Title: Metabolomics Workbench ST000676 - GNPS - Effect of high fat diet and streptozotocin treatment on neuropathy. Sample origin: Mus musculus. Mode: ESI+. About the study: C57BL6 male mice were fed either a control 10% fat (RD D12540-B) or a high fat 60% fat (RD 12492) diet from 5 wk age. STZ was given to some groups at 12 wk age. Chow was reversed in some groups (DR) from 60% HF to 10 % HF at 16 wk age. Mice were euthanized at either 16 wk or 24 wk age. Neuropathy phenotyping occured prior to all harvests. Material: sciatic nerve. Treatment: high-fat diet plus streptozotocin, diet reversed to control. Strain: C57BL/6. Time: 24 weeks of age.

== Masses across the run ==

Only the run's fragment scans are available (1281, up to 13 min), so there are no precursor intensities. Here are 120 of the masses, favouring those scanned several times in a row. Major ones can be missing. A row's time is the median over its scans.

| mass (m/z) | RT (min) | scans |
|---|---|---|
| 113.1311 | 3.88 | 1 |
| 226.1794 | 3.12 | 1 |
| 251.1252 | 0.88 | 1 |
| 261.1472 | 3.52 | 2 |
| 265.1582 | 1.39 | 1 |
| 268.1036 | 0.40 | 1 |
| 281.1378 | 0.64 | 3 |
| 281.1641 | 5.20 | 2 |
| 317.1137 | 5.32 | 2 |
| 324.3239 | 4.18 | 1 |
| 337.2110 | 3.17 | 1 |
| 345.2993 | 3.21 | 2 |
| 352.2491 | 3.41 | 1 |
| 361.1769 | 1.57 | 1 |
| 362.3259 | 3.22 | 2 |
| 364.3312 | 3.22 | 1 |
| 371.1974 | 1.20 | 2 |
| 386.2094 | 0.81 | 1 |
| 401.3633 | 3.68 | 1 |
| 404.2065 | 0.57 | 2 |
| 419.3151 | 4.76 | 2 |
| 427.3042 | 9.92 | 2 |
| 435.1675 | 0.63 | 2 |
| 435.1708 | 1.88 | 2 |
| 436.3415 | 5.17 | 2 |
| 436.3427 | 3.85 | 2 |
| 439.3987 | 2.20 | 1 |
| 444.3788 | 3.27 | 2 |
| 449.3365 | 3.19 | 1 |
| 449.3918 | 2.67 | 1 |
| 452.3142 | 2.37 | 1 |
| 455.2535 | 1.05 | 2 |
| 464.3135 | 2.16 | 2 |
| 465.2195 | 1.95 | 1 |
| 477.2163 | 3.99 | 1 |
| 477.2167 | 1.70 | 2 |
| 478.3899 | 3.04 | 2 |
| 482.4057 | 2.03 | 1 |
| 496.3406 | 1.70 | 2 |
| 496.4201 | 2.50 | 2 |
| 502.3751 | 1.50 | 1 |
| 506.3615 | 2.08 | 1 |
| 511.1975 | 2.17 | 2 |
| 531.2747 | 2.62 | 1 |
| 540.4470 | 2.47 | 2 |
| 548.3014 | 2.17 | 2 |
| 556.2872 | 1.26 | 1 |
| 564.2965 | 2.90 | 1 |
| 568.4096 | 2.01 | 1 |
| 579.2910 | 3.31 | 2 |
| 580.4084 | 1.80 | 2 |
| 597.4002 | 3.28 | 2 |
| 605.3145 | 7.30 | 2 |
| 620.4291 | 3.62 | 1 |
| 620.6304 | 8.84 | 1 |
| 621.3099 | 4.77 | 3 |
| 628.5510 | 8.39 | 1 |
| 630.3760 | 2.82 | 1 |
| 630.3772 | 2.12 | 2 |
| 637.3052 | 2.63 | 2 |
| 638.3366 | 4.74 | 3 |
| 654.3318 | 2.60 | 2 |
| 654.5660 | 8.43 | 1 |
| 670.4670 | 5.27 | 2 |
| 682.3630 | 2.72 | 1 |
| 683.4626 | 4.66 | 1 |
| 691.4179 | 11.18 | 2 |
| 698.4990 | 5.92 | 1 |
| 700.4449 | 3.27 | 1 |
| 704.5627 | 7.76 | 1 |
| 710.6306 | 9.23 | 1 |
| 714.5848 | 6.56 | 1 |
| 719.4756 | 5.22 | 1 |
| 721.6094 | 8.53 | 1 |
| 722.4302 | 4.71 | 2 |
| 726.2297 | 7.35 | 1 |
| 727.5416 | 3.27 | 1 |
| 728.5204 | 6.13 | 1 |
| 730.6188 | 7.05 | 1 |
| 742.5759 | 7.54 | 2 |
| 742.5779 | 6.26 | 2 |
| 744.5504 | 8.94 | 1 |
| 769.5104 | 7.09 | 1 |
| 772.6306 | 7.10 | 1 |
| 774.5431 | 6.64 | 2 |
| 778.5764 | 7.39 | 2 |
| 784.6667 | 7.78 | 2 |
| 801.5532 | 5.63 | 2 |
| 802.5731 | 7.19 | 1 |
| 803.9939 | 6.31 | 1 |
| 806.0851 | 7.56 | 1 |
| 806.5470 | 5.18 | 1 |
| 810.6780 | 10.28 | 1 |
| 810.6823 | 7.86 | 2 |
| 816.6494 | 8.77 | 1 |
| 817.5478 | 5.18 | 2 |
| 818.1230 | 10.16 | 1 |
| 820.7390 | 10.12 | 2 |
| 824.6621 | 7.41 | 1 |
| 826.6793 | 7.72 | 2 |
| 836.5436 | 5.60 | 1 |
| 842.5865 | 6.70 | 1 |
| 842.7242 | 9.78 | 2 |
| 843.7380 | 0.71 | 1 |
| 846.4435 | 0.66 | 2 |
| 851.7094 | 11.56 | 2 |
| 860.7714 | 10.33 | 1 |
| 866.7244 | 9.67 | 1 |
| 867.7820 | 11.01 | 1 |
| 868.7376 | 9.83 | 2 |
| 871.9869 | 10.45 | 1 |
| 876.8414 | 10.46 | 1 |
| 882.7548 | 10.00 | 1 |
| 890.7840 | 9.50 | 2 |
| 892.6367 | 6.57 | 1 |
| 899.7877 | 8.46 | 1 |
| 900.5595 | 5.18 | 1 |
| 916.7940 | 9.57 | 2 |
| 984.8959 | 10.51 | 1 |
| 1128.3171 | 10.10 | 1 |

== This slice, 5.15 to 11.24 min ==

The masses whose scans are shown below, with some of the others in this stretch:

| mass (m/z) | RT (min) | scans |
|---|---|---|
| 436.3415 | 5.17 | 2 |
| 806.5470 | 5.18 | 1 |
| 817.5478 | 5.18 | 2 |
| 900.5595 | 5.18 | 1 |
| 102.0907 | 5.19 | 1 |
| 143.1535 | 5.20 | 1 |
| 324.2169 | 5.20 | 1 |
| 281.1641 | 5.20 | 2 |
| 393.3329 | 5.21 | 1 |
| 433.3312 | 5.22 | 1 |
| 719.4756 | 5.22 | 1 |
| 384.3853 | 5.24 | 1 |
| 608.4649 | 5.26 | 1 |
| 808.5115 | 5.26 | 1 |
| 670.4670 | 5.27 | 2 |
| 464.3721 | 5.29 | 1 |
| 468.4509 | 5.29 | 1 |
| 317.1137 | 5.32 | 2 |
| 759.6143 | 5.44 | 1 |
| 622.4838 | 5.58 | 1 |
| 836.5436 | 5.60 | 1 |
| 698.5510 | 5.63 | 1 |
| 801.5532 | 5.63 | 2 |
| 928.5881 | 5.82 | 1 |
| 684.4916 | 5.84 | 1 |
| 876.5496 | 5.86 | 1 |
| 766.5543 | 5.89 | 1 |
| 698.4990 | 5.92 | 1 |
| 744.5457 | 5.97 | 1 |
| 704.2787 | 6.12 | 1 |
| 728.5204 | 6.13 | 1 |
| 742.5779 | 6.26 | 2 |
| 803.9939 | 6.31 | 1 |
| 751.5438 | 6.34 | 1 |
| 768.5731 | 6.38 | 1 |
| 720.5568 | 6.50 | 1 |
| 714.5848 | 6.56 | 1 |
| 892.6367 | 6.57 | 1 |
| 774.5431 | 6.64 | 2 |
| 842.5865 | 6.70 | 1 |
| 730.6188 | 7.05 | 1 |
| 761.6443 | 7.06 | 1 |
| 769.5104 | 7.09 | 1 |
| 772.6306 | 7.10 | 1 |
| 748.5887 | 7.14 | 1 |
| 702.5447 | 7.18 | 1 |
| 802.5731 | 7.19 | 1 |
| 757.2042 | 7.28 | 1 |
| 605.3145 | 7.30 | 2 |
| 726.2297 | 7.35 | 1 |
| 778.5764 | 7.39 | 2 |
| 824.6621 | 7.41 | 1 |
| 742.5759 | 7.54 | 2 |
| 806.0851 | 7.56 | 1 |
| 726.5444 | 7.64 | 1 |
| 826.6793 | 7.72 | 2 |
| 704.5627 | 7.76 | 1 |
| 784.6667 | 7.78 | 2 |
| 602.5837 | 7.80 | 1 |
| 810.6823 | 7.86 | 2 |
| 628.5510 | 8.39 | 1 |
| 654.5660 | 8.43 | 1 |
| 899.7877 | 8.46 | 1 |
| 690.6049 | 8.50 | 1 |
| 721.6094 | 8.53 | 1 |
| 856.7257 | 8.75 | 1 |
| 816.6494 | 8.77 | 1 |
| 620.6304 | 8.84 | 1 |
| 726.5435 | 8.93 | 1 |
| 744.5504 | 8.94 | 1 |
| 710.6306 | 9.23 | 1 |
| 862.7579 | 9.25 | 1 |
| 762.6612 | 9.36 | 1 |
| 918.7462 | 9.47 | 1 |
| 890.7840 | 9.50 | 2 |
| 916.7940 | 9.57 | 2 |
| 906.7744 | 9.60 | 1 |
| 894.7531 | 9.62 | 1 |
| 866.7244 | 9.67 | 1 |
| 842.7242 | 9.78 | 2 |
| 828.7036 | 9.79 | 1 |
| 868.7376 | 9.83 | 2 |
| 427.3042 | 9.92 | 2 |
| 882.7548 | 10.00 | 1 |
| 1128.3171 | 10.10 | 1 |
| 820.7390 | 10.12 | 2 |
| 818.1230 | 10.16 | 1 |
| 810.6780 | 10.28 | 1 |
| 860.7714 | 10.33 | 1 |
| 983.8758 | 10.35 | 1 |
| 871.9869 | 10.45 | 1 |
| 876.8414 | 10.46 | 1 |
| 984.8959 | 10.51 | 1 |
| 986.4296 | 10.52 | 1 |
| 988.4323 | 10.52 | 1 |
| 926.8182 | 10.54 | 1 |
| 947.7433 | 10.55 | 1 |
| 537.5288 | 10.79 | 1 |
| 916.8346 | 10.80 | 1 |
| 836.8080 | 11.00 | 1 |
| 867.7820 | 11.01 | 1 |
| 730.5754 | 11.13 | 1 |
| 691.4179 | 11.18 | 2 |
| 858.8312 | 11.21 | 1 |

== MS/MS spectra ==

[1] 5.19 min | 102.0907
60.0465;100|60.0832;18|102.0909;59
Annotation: Best ion formula, uncertain: C5H12NO+.

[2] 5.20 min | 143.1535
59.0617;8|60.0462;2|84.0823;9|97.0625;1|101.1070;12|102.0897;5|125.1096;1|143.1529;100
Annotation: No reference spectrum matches. Formula: undetermined. Mass differences fit C3H6 to 101.1070. Fragments with one fitting formula: 101.1070 C5H13N2+.

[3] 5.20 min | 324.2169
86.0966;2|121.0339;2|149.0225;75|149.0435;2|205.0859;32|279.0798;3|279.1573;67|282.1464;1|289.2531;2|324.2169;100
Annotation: Best ion formula, uncertain: C18H30NO4+. The call may need more than this one scan.
Fragment ions: 149.0225: C8H5O3+; 279.1573: C16H23O4+; 324.2169: precursor
Possible structures for C18H26O4 [M+NH4]+ (probability): Dipentyl phthalate, CCCCCOC(=O)c1ccccc1C(=O)OCCCCC: 28%; other: 72%

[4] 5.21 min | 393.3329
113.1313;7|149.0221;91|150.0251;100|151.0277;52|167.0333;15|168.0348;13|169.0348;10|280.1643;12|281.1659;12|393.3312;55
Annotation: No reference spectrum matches. Formula: undetermined. Fragments with one fitting formula: 113.1313 C8H17+.

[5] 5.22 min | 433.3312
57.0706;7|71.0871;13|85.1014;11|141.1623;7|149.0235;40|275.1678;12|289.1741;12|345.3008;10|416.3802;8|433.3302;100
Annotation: Ion C27H45O4+, likely [M+H]+ of C27H44O4; structure open. Likely class: Benzene and substituted derivatives. A better scan would help confirm this.
Fragment ions: 57.0706: C4H9+; 85.1014: C6H13+; 149.0235: C8H5O3+; 345.3008: C20H41O4+; 433.3302: precursor
Possible structures for C27H44O4 [M+H]+ (probability): 2-O-decyl 1-O-nonyl benzene-1,2-dicarboxylate, CCCCCCCCCCOC(=O)c1ccccc1C(=O)OCCCCCCCCC: 13%; other: 87%

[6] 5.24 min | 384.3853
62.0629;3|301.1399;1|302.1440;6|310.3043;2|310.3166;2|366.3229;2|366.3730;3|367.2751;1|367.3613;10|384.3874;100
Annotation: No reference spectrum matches. Formula: undetermined. Mass differences fit H2O to 366.3730.

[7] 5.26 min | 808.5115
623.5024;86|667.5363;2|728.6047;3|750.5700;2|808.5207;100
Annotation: [M+H]+ of PS 38:6, C44H74NO10P (rule-based lipid annotation). Only the total of carbons and double bonds is known.

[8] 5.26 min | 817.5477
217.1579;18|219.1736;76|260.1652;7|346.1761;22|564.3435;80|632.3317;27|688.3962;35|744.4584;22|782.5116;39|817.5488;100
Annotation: Ion C48H73N4O7+, likely [M+NH4]+ of C48H69N3O7; structure open. Likely class: Benzene and substituted derivatives.
Fragment ions: 217.1579: C15H21O+; 219.1736: C15H23O+; 260.1652: C16H22NO2+; 346.1761: C18H24N3O4+; 564.3435: C33H46N3O5+; 632.3317: C36H46N3O7+; 688.3962: C40H54N3O7+; 744.4584: C44H62N3O7+; 782.5116: C48H68N3O6+; 817.5488: precursor
Possible structures for C48H69N3O7 [M+NH4]+ (probability): CC(C)(C)c1cc(Cn2c(=O)n(Cc3cc(C(C)(C)C)c(O)c(C(C)(C)C)c3)c(=O)n(C(O)c3cc(C(C)(C)C)c(O)c(C(C)(C)C)c3)c2=O)cc(C(C)(C)C)c1O (in silico): 12%; CC(C)(C)c1cc(Cn2c(=O)n(Cc3cc(C(C)(C)C)c(O)c(C(C)(C)C)c3)c(=O)n(Cc3cc(C(C)(C)C)c(O)c(C(C)(C)CO)c3)c2=O)cc(C(C)(C)C)c1O (in silico): 4%; other: 84%

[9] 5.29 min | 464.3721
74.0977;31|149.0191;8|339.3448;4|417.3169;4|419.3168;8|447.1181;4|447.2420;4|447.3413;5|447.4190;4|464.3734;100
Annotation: Best ion formula, uncertain: C28H50NO4+. A better scan would help confirm this.

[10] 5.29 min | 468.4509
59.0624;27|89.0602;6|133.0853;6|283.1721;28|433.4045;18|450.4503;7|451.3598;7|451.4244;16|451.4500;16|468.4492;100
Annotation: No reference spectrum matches. Formula: undetermined. Mass differences fit NH3 to 451.4244. Fragments with one fitting formula: 89.0602 C4H9O2+. Often a marker: 89.0602 (polyethylene glycol unit); isomers are possible.

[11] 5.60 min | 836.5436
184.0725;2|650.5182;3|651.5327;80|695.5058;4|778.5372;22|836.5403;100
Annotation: Level 3: PS 40:6 | C46H78NO10P | [M+H]+.
Fragment ions: 778.5372: C44H77NO8P+; 836.5403: precursor

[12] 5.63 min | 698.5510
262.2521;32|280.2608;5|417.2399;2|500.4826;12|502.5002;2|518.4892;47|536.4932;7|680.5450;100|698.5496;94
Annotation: Tentatively the lipid HexCer 34:2;O2 (C40H75NO8, [M+H]+).
Fragment ions: 262.2521: C18H32N+; 500.4826: C34H62NO+; 518.4892: C34H64NO2+; 680.5450: C40H74NO7+; 698.5496: precursor

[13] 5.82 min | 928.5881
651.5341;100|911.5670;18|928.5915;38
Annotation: Tentatively the lipid PI 40:6 (C49H83O13P, [M+NH4]+).
Fragment ions: 911.5670: C49H84O13P+; 928.5915: precursor

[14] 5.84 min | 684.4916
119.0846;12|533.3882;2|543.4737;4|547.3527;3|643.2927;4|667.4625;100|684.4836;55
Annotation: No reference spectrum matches. Tentative formulas, best first: C40H66N3O6+, score 0.19. Mass differences fit NH3 to 667.4625. Fragments with one fitting formula: 119.0846 C9H11+.

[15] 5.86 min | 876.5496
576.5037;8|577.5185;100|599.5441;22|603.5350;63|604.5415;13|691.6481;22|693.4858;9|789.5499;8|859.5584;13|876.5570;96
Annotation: Ion C50H80NNaO8P+, likely [M+Na]+ of C50H80NO8P; structure open. A better scan would help confirm this.
Fragment ions: 603.5350: C39H71O4+; 876.5570: precursor

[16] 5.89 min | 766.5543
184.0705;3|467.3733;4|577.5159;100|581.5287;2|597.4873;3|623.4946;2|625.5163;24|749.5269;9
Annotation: Best ion formula, uncertain: C40H81NO10P+.
Fragment ions: 577.5159: C37H69O4+; 625.5163: C34H74O7P+; 749.5269: C40H78O10P+

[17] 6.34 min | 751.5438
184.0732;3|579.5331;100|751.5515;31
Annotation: Best ion formula, uncertain: C40H80O10P+.
Fragment ions: 579.5331: C37H71O4+; 751.5515: precursor

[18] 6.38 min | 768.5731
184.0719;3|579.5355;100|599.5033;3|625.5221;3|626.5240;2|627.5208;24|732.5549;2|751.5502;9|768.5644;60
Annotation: Level 3: PG 34:0 | C40H79O10P | [M+NH4]+.
Fragment ions: 579.5355: C37H71O4+; 627.5208: C37H71O7+; 751.5502: C40H80O10P+; 768.5644: precursor

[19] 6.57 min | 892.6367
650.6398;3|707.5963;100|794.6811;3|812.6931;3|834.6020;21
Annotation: Best ion formula, uncertain: C48H92NO11S+. The selected precursor is its M+2 isotope peak.

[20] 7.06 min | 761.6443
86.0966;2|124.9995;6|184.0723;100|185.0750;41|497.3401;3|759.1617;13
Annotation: Tentatively the lipid SM 38:1;O2 (C43H87N2O6P, [M+H]+). The selected precursor is its M+2 isotope peak.

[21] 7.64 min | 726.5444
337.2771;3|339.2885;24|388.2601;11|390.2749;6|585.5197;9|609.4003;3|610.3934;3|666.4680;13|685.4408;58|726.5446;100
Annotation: Best ion formula, uncertain: C41H77NO7P+.

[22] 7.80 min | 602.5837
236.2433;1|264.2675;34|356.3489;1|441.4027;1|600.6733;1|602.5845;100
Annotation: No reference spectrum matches. Tentative formulas, best first: C40H76NO2+, score 0.09.

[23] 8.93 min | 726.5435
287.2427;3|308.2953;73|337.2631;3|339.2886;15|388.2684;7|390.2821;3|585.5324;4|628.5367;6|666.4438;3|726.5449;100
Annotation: Best ion formula, uncertain: C41H77NO7P+. Likely class: Glycerophospholipids.
Fragment ions: 308.2953: C20H38NO+; 339.2886: C21H39O3+; 585.5324: C36H74O3P+; 726.5449: precursor

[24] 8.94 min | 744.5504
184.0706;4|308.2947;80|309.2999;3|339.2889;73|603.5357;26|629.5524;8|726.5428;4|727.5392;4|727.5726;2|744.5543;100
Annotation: phosphatidylethanolamine; PE 36:2; C41H78NO8P; [M+H]+.
Fragment ions: 308.2947: C20H38NO+; 339.2889: C21H39O3+; 603.5357: C39H71O4+; 726.5428: C41H77NO7P+; 744.5543: precursor

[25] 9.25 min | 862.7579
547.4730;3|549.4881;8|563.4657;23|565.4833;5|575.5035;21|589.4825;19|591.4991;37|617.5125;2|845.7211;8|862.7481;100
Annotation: Ion C53H100NO7+, likely [M+NH4]+ of C53H96O7; structure open. Likely class: Glycerolipids.
Fragment ions: 547.4730: C35H63O4+; 549.4881: C35H65O4+; 563.4657: C35H63O5+; 565.4833: C35H65O5+; 575.5035: C37H67O4+; 589.4825: C37H65O5+; 591.4991: C37H67O5+; 617.5125: C39H69O5+; 845.7211: C53H97O7+; 862.7481: precursor

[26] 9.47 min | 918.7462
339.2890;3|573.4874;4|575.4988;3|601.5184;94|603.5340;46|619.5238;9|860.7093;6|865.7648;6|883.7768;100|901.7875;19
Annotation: Best ion formula, uncertain: C59H98NO6+. The selected precursor is its M+2 isotope peak.

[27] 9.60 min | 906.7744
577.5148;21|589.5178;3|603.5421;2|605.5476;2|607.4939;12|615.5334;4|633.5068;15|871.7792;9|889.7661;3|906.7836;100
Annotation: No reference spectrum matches. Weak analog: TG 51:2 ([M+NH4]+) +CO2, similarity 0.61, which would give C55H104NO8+. Formula: undetermined.

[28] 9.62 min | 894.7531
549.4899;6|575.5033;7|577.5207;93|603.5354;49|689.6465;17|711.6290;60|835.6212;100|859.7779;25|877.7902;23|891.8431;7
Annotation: Best ion formula, uncertain: C57H100NO6+.
Fragment ions: 575.5033: C37H67O4+; 603.5354: C39H71O4+; 711.6290: C47H83O4+

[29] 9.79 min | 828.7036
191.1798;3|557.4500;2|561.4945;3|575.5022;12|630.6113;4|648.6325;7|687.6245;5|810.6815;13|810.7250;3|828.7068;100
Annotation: Best ion formula, uncertain: C52H94NO6+. A better scan would help confirm this.
Fragment ions: 191.1798: C14H23+; 575.5022: C37H67O4+; 630.6113: C46H78+•; 687.6245: C45H83O4+; 828.7068: precursor

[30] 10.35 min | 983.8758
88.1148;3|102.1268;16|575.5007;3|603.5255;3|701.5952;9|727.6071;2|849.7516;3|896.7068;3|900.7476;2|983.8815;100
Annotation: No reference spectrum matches. Formula: undetermined. Fragments with one fitting formula: 102.1268 C6H16N+.

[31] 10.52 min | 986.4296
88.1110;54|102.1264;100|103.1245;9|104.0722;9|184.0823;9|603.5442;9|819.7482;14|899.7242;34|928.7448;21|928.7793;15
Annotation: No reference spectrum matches. Formula: undetermined. Fragments with one fitting formula: 102.1264 C6H16N+, 88.1110 C5H14N+.

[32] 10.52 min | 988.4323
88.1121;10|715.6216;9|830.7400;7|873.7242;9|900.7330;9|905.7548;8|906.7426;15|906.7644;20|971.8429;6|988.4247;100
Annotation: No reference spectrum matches. Formula: undetermined. Fragments with one fitting formula: 88.1121 C5H14N+.

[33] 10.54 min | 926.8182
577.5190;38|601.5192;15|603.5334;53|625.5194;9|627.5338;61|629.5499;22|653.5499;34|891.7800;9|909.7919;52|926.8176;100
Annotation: Level 3: TG 56:5 | C59H104O6 | [M+NH4]+.
Fragment ions: 577.5190: C37H69O4+; 601.5192: C39H69O4+; 603.5334: C39H71O4+; 625.5194: C41H69O4+; 627.5338: C41H71O4+; 629.5499: C41H73O4+; 653.5499: C43H73O4+; 891.7800: C59H103O5+; 909.7919: C59H105O6+; 926.8176: precursor

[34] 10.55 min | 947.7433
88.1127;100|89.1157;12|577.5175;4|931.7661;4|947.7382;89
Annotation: Comes out with scan 33, and together they fit one molecule, C59H104O6, as [M+NH4]+ there and [M+K]+ here. That would make the ion C59H104KO6+.

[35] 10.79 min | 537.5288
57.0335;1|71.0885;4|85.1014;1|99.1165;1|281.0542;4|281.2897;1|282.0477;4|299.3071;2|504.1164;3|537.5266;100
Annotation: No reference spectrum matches. Formula: undetermined. Fragments with one fitting formula: 99.1165 C7H15+, 85.1014 C6H13+, 57.0335 C3H5O+.

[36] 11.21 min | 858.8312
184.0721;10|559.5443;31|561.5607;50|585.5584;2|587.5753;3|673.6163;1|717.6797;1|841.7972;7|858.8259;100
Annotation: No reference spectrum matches. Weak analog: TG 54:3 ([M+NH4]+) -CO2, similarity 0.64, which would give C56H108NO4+. Formula: undetermined.

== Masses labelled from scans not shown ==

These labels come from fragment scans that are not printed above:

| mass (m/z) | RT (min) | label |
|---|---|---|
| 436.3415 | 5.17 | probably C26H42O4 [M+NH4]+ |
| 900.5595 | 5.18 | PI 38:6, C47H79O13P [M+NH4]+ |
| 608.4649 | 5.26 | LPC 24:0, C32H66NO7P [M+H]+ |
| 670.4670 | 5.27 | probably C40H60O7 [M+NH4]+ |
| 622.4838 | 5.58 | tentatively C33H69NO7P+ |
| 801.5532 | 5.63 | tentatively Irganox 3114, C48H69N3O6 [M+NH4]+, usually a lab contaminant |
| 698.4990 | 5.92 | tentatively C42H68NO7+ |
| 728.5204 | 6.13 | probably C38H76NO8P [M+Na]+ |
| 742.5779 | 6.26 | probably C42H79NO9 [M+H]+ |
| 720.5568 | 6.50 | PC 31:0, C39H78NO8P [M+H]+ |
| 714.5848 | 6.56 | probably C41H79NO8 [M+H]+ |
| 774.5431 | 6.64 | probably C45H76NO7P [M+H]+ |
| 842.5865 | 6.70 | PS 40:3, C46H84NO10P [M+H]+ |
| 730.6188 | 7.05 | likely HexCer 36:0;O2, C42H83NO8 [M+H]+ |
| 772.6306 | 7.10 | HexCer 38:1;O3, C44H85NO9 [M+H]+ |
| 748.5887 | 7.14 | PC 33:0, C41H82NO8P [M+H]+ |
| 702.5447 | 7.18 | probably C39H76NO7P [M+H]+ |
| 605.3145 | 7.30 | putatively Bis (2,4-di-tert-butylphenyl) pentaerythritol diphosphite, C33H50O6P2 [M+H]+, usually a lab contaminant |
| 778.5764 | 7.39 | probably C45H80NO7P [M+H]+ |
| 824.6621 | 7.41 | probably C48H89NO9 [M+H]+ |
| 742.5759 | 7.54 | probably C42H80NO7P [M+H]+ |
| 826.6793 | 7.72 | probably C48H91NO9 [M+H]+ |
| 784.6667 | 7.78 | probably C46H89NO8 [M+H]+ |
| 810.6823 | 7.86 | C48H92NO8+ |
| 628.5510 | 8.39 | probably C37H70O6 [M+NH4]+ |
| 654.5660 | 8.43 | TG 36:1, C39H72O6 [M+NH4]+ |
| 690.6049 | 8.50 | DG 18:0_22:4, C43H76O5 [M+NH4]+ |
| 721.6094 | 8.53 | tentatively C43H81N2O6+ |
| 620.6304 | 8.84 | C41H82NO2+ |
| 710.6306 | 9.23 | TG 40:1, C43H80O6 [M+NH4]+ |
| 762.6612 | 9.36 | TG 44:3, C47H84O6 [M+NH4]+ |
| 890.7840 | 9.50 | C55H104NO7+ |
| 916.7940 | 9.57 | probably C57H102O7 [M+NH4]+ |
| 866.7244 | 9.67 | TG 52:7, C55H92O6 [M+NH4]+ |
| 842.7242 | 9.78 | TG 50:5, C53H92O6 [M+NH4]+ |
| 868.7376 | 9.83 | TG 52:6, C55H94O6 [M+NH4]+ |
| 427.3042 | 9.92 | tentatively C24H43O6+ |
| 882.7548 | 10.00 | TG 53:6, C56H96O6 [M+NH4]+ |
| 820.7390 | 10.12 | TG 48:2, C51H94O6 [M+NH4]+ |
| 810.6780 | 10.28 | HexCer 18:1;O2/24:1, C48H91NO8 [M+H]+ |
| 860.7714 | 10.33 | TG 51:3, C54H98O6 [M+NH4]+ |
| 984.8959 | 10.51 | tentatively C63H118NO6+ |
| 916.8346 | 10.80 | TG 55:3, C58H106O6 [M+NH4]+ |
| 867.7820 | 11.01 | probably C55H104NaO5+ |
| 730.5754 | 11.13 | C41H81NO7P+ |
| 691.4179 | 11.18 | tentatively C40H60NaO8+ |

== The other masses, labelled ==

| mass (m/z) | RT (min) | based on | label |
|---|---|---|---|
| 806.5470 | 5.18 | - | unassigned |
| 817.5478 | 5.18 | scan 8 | probably C48H69N3O7 [M+NH4]+ |
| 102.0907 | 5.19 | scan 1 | tentatively C5H12NO+ |
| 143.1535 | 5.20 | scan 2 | unassigned |
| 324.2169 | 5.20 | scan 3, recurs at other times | tentatively C18H30NO4+ (perhaps background, or a peak's tail) |
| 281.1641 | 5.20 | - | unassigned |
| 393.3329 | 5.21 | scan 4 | unassigned |
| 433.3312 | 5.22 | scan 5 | probably C27H44O4 [M+H]+ |
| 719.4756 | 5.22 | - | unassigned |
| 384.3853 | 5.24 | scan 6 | unassigned |
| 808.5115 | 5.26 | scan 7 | PS 38:6, C44H74NO10P [M+H]+ |
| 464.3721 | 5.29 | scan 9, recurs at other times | tentatively C28H50NO4+ (perhaps background, or a peak's tail) |
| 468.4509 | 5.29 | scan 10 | unassigned |
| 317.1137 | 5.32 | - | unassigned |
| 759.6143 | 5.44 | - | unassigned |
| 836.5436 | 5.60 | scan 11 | PS 40:6, C46H78NO10P [M+H]+ |
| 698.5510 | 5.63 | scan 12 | tentatively HexCer 34:2;O2, C40H75NO8 [M+H]+ |
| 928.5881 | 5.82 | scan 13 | tentatively PI 40:6, C49H83O13P [M+NH4]+ |
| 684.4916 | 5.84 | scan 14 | unassigned |
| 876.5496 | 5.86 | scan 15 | probably C50H80NO8P [M+Na]+ |
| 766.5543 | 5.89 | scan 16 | tentatively C40H81NO10P+ |
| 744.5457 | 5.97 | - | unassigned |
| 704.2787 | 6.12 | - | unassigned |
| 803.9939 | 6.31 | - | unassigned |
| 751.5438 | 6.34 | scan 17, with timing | probably [M+H]+ of the molecule that gives 768.5731 (PG 34:0 or its isomer BMP) |
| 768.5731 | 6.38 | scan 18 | PG 34:0 or its isomer BMP, C40H79O10P [M+NH4]+ |
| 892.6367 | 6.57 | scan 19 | perhaps an isotope peak of C48H92NO11S+ |
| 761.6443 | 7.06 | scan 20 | perhaps an isotope peak of C43H88N2O6P+ |
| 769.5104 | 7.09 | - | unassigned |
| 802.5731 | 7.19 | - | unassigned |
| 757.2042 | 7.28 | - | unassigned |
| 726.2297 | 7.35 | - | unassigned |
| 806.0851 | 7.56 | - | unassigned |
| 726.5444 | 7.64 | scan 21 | tentatively C41H77NO7P+ |
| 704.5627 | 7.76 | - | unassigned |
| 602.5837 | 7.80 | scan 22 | unassigned |
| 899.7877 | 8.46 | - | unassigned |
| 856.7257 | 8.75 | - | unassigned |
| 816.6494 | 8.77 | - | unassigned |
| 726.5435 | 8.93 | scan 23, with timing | probably [M+H-H2O]+ of the molecule that gives 744.5504 (PE 36:2) |
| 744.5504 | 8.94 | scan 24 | PE 36:2, C41H78NO8P [M+H]+ |
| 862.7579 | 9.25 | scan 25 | probably C53H96O7 [M+NH4]+ |
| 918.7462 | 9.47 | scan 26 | perhaps an isotope peak of C59H98NO6+ |
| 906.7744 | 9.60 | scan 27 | unassigned |
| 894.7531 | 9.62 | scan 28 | tentatively C57H100NO6+ |
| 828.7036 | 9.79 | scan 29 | tentatively C52H94NO6+ |
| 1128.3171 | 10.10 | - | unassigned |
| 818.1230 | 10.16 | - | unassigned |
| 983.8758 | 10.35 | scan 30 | unassigned |
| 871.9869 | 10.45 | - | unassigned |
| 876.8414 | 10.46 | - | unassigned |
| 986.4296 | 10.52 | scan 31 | unassigned |
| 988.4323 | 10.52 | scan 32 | unassigned |
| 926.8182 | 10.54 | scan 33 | TG 56:5, C59H104O6 [M+NH4]+ |
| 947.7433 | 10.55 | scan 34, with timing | probably [M+K]+ of the molecule that gives 926.8182 (TG 56:5) |
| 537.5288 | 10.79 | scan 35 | unassigned |
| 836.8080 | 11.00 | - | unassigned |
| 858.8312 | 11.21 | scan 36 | unassigned |

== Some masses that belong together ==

- At 6.38 min, 2 masses probably come from one molecule, PG 34:0 or its isomer BMP (C40H79O10P): 768.5731 [M+NH4]+ and 751.5438 [M+H]+.
- At 8.94 min, 2 masses probably come from one molecule, PE 36:2 (C41H78NO8P): 744.5504 [M+H]+ and 726.5435 [M+H-H2O]+.
- At 10.54 min, 2 masses probably come from one molecule, TG 56:5 (C59H104O6): 926.8182 [M+NH4]+ and 947.7433 [M+K]+.